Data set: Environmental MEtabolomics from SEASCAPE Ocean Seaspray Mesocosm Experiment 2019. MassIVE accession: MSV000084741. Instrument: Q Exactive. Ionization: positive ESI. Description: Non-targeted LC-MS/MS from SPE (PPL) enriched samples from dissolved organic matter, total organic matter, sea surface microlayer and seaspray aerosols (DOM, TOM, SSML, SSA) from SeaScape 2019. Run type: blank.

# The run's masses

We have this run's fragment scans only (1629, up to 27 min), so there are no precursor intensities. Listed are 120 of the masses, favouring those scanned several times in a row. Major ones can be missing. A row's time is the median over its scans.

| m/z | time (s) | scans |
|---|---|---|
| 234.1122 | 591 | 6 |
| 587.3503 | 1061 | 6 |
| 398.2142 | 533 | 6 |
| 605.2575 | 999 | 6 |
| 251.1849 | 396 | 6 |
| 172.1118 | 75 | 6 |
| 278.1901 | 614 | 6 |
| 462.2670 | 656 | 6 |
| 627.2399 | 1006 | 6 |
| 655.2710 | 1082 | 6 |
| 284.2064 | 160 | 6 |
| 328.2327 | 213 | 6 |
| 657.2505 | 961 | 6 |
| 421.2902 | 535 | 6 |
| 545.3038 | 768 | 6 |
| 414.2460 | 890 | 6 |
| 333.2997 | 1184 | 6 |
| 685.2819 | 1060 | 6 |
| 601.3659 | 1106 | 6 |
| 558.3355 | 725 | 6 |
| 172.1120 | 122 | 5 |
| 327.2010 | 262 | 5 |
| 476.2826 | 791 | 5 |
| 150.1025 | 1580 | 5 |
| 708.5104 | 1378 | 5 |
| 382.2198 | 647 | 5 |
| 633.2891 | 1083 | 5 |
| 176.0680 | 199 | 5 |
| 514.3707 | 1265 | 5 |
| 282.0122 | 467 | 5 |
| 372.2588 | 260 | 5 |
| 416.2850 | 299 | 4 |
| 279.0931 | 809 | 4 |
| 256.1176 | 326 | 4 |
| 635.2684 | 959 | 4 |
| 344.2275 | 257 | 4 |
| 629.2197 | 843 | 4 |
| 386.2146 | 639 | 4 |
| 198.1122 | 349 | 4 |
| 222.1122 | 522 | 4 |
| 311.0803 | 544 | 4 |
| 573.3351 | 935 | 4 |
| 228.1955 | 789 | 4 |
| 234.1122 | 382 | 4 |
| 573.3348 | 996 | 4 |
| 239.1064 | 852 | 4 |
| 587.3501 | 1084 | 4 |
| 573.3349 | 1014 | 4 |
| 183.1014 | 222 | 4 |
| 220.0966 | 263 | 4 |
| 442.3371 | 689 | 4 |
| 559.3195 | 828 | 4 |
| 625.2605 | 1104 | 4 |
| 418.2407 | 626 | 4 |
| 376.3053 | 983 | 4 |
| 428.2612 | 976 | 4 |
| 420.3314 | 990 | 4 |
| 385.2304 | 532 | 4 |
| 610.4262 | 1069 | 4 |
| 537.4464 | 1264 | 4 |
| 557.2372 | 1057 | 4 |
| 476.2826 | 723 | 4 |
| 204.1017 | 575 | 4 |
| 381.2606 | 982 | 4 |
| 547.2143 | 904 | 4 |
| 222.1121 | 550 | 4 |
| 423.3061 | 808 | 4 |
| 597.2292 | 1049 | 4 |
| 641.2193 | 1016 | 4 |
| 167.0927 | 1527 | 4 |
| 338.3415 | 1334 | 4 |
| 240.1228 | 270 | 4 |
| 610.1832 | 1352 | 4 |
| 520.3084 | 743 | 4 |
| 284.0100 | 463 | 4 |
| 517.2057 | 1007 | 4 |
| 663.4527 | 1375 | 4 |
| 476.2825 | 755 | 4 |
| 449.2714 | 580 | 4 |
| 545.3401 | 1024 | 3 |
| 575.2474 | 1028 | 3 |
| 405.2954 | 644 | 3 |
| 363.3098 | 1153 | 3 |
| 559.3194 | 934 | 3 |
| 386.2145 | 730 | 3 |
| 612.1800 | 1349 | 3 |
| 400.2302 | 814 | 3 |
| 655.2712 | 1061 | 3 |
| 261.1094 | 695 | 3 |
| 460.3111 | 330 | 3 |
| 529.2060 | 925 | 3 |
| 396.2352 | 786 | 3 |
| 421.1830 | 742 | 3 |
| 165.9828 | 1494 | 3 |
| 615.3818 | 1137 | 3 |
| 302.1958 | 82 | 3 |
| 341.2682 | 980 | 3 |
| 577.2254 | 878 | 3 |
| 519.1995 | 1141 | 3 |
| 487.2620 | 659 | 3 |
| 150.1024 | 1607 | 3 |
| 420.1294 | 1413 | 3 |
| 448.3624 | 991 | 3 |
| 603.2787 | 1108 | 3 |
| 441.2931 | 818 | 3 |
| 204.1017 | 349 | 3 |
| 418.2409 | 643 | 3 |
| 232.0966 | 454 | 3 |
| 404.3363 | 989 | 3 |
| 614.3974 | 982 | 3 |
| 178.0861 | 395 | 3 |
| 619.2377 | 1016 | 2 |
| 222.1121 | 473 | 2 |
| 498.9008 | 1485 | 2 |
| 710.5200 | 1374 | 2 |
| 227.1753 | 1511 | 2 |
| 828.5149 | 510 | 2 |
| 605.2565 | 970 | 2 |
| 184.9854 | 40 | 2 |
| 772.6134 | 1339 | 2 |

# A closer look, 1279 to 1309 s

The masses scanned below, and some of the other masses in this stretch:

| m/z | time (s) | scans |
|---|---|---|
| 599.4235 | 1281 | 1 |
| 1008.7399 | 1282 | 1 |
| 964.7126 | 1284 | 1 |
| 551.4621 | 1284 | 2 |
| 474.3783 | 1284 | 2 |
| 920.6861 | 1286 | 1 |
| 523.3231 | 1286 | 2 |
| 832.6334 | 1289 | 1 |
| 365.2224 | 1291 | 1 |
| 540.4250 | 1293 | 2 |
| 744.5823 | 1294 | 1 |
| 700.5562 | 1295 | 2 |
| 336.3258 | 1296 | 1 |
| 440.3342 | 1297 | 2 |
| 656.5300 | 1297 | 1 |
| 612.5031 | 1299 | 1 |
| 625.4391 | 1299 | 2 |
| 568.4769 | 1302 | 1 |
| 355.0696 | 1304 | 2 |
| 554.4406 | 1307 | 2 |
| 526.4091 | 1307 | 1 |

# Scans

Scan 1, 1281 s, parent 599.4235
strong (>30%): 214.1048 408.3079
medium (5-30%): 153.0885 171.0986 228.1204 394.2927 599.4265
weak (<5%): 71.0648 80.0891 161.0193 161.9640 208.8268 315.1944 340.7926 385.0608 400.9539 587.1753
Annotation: Tentative formulas, best first: C30H60N2NaO8+, score 0.08. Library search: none.

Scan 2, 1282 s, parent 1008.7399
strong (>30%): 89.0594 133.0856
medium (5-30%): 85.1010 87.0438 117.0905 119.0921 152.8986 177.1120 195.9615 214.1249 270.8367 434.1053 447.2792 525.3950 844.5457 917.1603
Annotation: Tentatively CCCCCCCCCCCCCCCCOCCOCCOCCOCCOCCOCCOCCOCCOCCOCCOCCOCCOCCOCCOCCOCCOCCO or a related isomer (C50H102O18, [M+NH4]+).

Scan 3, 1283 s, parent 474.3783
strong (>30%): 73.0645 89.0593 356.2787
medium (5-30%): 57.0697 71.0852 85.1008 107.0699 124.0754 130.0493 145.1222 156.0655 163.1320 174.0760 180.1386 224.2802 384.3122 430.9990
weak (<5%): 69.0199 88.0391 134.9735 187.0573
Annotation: The ion is C26H52NO6+.

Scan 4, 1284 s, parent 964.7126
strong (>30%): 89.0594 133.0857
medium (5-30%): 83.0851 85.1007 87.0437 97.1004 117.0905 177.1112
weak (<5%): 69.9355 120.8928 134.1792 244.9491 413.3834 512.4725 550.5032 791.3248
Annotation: Tentatively CCCCCCCCCCCCCCCCOCCOCCOCCOCCOCCOCCOCCOCCOCCOCCOCCOCCOCCOCCOCCOCCO or a related isomer (C48H98O17, [M+NH4]+).

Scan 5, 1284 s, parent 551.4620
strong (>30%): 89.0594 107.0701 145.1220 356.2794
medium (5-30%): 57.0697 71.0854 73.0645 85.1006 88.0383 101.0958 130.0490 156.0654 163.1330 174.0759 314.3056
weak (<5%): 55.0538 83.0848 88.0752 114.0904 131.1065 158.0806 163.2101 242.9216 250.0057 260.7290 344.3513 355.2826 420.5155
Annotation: By mass alone: 163.1330 C8H19O3+, 156.0654 C7H10NO3+, 145.1220 C8H17O2+, 107.0701 C4H11O3+, 89.0594 C4H9O2+. Formula: undetermined. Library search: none.

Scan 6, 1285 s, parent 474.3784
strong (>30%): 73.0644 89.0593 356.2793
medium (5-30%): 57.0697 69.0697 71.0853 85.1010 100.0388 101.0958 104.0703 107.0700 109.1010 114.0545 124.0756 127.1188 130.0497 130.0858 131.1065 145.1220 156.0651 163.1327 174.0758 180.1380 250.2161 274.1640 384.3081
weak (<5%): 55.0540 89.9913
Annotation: The ion is C26H52NO6+.

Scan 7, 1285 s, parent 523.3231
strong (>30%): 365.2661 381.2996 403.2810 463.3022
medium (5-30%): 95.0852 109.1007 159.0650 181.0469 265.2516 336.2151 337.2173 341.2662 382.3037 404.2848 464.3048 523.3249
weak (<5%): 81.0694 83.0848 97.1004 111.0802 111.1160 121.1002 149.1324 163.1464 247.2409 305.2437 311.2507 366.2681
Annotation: Precursor loses C2H4O2 to 463.3022. Tentatively 2,3-diacetyloxypropyl 12-acetyloxyoctadecanoate, CCCCCCC(CCCCCCCCCCC(=O)OCC(COC(C)=O)OC(C)=O)OC(C)=O or a related isomer (C27H48O8, [M+Na]+).
Chance of each structure for C27H48O8 [M+Na]+:
  2,3-diacetyloxypropyl 12-acetyloxyoctadecanoate, CCCCCCC(CCCCCCCCCCC(=O)OCC(COC(C)=O)OC(C)=O)OC(C)=O: 37%
  1,3-diacetyloxypropan-2-yl 12-acetyloxyoctadecanoate, CCCCCCC(CCCCCCCCCCC(=O)OC(COC(C)=O)COC(C)=O)OC(C)=O: 7%
  CCCCCCCC(CCCCCCCCCC(=O)OCC(COC(C)=O)OC(C)=O)OC(C)=O: 6%
  2,3-diacetyloxypropyl 3-acetyloxyoctadecanoate, CCCCCCCCCCCCCCCC(CC(=O)OCC(COC(C)=O)OC(C)=O)OC(C)=O: 3%
  other: 47%

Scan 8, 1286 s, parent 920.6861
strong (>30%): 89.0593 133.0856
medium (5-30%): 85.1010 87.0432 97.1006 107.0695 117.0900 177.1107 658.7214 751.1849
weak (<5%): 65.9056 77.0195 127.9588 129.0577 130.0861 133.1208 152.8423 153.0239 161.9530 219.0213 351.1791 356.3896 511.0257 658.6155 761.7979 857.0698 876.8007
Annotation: Tentatively CCCCCCCCCCCCCCCCOCCOCCOCCOCCOCCOCCOCCOCCOCCOCCOCCOCCOCCOCCOCCO or a related isomer (C46H94O16, [M+NH4]+).
Chance of each structure for C46H94O16 [M+NH4]+:
  CCCCCCCCCCCCCCCCOCCOCCOCCOCCOCCOCCOCCOCCOCCOCCOCCOCCOCCOCCOCCO: 37%
  other: 63%

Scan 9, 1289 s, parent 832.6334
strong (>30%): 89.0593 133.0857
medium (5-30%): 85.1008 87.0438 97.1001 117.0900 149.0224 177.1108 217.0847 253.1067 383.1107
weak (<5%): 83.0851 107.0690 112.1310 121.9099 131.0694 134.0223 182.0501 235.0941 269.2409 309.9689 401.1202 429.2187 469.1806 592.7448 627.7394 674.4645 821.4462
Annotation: Tentatively CCCCCCCCCCCCCCCCOCCOCCOCCOCCOCCOCCOCCOCCOCCOCCOCCOCCOCCO or a related isomer (C42H86O14, [M+NH4]+).
Chance of each structure for C42H86O14 [M+NH4]+:
  CCCCCCCCCCCCCCCCOCCOCCOCCOCCOCCOCCOCCOCCOCCOCCOCCOCCOCCO: 35%
  other: 65%

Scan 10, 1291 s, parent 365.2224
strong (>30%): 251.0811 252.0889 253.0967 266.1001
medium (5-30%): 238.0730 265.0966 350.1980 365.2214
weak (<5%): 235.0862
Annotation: C23H29N2O2+; most likely C23H28N2O2 as [M+H]+. No structure assigned. Class: Anthracenes.
Chance of each structure for C23H28N2O2 [M+H]+:
  1-(methylamino)-4-(octylamino)anthracene-9,10-dione, CCCCCCCCNc1ccc(NC)c2c1C(=O)c1ccccc1C2=O: 47%
  1-(2-ethylhexylamino)-4-(methylamino)anthracene-9,10-dione, CCCCC(CC)CNc1ccc(NC)c2c1C(=O)c1ccccc1C2=O: 18%
  other: 35%

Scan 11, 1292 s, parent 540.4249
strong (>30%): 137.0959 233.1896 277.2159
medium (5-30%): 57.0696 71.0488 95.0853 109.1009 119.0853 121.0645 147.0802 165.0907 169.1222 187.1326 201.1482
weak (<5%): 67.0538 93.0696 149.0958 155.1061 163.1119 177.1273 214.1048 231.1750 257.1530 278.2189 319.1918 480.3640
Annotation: Ion formula probably C31H58NO6+.

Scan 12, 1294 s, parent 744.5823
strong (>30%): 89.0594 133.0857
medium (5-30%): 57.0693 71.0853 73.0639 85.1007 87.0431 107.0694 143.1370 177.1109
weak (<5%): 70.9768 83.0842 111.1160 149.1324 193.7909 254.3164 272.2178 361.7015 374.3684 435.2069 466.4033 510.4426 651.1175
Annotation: C38H82NO12+; most likely C38H78O12 as [M+NH4]+. No structure assigned.
Chance of each structure for C38H78O12 [M+NH4]+:
  CCCCCCCCCCCCCCCCOCCOCCOCCOCCOCCOCCOCCOCCOCCOCCOCCO: 44%
  other: 56%

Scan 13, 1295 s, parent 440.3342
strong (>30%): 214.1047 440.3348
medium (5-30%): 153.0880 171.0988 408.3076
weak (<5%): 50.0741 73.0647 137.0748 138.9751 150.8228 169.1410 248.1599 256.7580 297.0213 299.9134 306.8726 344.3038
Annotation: Precursor loses CH4O to 408.3076. Tentative formulas, best first: C23H47NNaO5+, score 0.09. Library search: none.

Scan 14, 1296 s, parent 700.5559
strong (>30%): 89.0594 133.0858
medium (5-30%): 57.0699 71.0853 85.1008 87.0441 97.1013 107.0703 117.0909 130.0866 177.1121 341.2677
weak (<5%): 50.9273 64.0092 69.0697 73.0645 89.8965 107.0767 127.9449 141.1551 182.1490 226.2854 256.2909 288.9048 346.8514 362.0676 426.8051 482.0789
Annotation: C36H78NO11+; most likely C36H74O11 as [M+NH4]+. No structure assigned. Class: Organooxygen compounds.
Chance of each structure for C36H74O11 [M+NH4]+:
  CCCCCCCCCCCCCCCCOCCOCCOCCOCCOCCOCCOCCOCCOCCOCCO: 51%
  other: 49%

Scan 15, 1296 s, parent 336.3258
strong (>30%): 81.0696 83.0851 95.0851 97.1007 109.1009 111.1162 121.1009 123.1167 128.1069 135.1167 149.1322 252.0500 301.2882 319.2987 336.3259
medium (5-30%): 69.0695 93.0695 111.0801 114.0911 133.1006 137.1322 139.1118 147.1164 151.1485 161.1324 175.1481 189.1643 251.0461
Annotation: C22H42NO+; most likely C22H41NO as [M+H]+. No structure assigned.

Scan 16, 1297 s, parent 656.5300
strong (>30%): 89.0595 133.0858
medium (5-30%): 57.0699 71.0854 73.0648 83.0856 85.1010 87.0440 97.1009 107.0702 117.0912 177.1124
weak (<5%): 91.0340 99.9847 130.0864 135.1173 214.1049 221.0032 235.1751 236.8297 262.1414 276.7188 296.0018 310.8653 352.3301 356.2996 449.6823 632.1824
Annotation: Tentatively CCCCCCCCCCCCCCCCOCCOCCOCCOCCOCCOCCOCCOCCOCCO or a related isomer (C34H70O10, [M+NH4]+).

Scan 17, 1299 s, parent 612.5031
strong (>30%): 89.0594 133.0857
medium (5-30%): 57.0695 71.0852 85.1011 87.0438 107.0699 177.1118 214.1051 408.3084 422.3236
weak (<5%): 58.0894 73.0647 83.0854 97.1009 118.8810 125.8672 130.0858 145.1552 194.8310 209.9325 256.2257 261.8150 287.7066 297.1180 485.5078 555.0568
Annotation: Tentatively CCCCCCCCCCCCCCCCOCCOCCOCCOCCOCCOCCOCCOCCO or a related isomer (C32H66O9, [M+NH4]+). Class: Organooxygen compounds.

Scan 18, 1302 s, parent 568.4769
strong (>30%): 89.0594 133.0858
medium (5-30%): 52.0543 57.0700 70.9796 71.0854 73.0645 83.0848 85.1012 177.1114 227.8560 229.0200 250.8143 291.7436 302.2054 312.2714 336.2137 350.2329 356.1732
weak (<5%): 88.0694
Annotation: Tentatively CCCCCCCCCCCCCCCCOCCOCCOCCOCCOCCOCCOCCO or a related isomer (C30H62O8, [M+NH4]+).

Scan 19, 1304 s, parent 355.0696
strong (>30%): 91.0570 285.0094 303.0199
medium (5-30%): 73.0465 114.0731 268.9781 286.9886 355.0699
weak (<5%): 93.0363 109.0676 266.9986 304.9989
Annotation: Likely siloxane background ion.

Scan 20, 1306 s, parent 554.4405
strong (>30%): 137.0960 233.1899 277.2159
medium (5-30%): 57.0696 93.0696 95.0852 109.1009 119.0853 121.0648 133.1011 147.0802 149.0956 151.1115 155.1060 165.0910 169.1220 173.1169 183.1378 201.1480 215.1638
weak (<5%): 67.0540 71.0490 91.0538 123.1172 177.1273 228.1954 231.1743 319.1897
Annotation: C32H60NO6+; most likely C32H56O6 as [M+NH4]+. No structure assigned.

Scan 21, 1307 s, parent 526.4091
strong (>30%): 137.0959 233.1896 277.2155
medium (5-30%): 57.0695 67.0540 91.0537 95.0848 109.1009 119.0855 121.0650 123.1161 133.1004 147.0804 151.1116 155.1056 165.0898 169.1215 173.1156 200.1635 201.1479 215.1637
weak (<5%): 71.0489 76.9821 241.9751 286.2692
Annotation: Ion formula probably C30H56NO6+.

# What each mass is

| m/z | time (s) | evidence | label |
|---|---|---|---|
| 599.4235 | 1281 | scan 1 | unlabelled |
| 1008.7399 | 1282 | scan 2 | tentatively CCCCCCCCCCCCCCCCOCCOCCOCCOCCOCCOCCOCCOCCOCCOCCOCCOCCOCCOCCOCCOCCOCCO or an isomer, C50H102O18 [M+NH4]+, usually a lab contaminant |
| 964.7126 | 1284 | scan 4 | tentatively CCCCCCCCCCCCCCCCOCCOCCOCCOCCOCCOCCOCCOCCOCCOCCOCCOCCOCCOCCOCCOCCO or an isomer, C48H98O17 [M+NH4]+, usually a lab contaminant |
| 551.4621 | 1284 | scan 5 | unlabelled |
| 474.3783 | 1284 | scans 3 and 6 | C26H52NO6+ |
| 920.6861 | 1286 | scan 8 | tentatively CCCCCCCCCCCCCCCCOCCOCCOCCOCCOCCOCCOCCOCCOCCOCCOCCOCCOCCOCCOCCO or an isomer, C46H94O16 [M+NH4]+, usually a lab contaminant |
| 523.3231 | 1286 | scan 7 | tentatively 2,3-diacetyloxypropyl 12-acetyloxyoctadecanoate or an isomer, C27H48O8 [M+Na]+ |
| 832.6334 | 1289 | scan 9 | tentatively CCCCCCCCCCCCCCCCOCCOCCOCCOCCOCCOCCOCCOCCOCCOCCOCCOCCOCCO or an isomer, C42H86O14 [M+NH4]+, usually a lab contaminant |
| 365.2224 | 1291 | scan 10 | probably C23H28N2O2 [M+H]+ |
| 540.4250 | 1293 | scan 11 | tentatively C31H58NO6+ |
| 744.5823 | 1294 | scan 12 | probably C38H78O12 [M+NH4]+ |
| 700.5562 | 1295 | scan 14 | probably C36H74O11 [M+NH4]+ |
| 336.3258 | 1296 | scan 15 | probably C22H41NO [M+H]+ |
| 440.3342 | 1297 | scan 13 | unlabelled |
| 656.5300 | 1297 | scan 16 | tentatively CCCCCCCCCCCCCCCCOCCOCCOCCOCCOCCOCCOCCOCCOCCO or an isomer, C34H70O10 [M+NH4]+, usually a lab contaminant |
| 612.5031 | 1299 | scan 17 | tentatively CCCCCCCCCCCCCCCCOCCOCCOCCOCCOCCOCCOCCOCCO or an isomer, C32H66O9 [M+NH4]+, usually a lab contaminant |
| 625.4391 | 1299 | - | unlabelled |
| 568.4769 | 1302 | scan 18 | tentatively CCCCCCCCCCCCCCCCOCCOCCOCCOCCOCCOCCOCCO or an isomer, C30H62O8 [M+NH4]+, usually a lab contaminant |
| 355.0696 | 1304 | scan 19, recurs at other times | probably a siloxane background ion (perhaps background, or a peak's tail) |
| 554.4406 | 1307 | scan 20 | probably C32H56O6 [M+NH4]+ |
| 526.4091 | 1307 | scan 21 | tentatively C30H56NO6+ |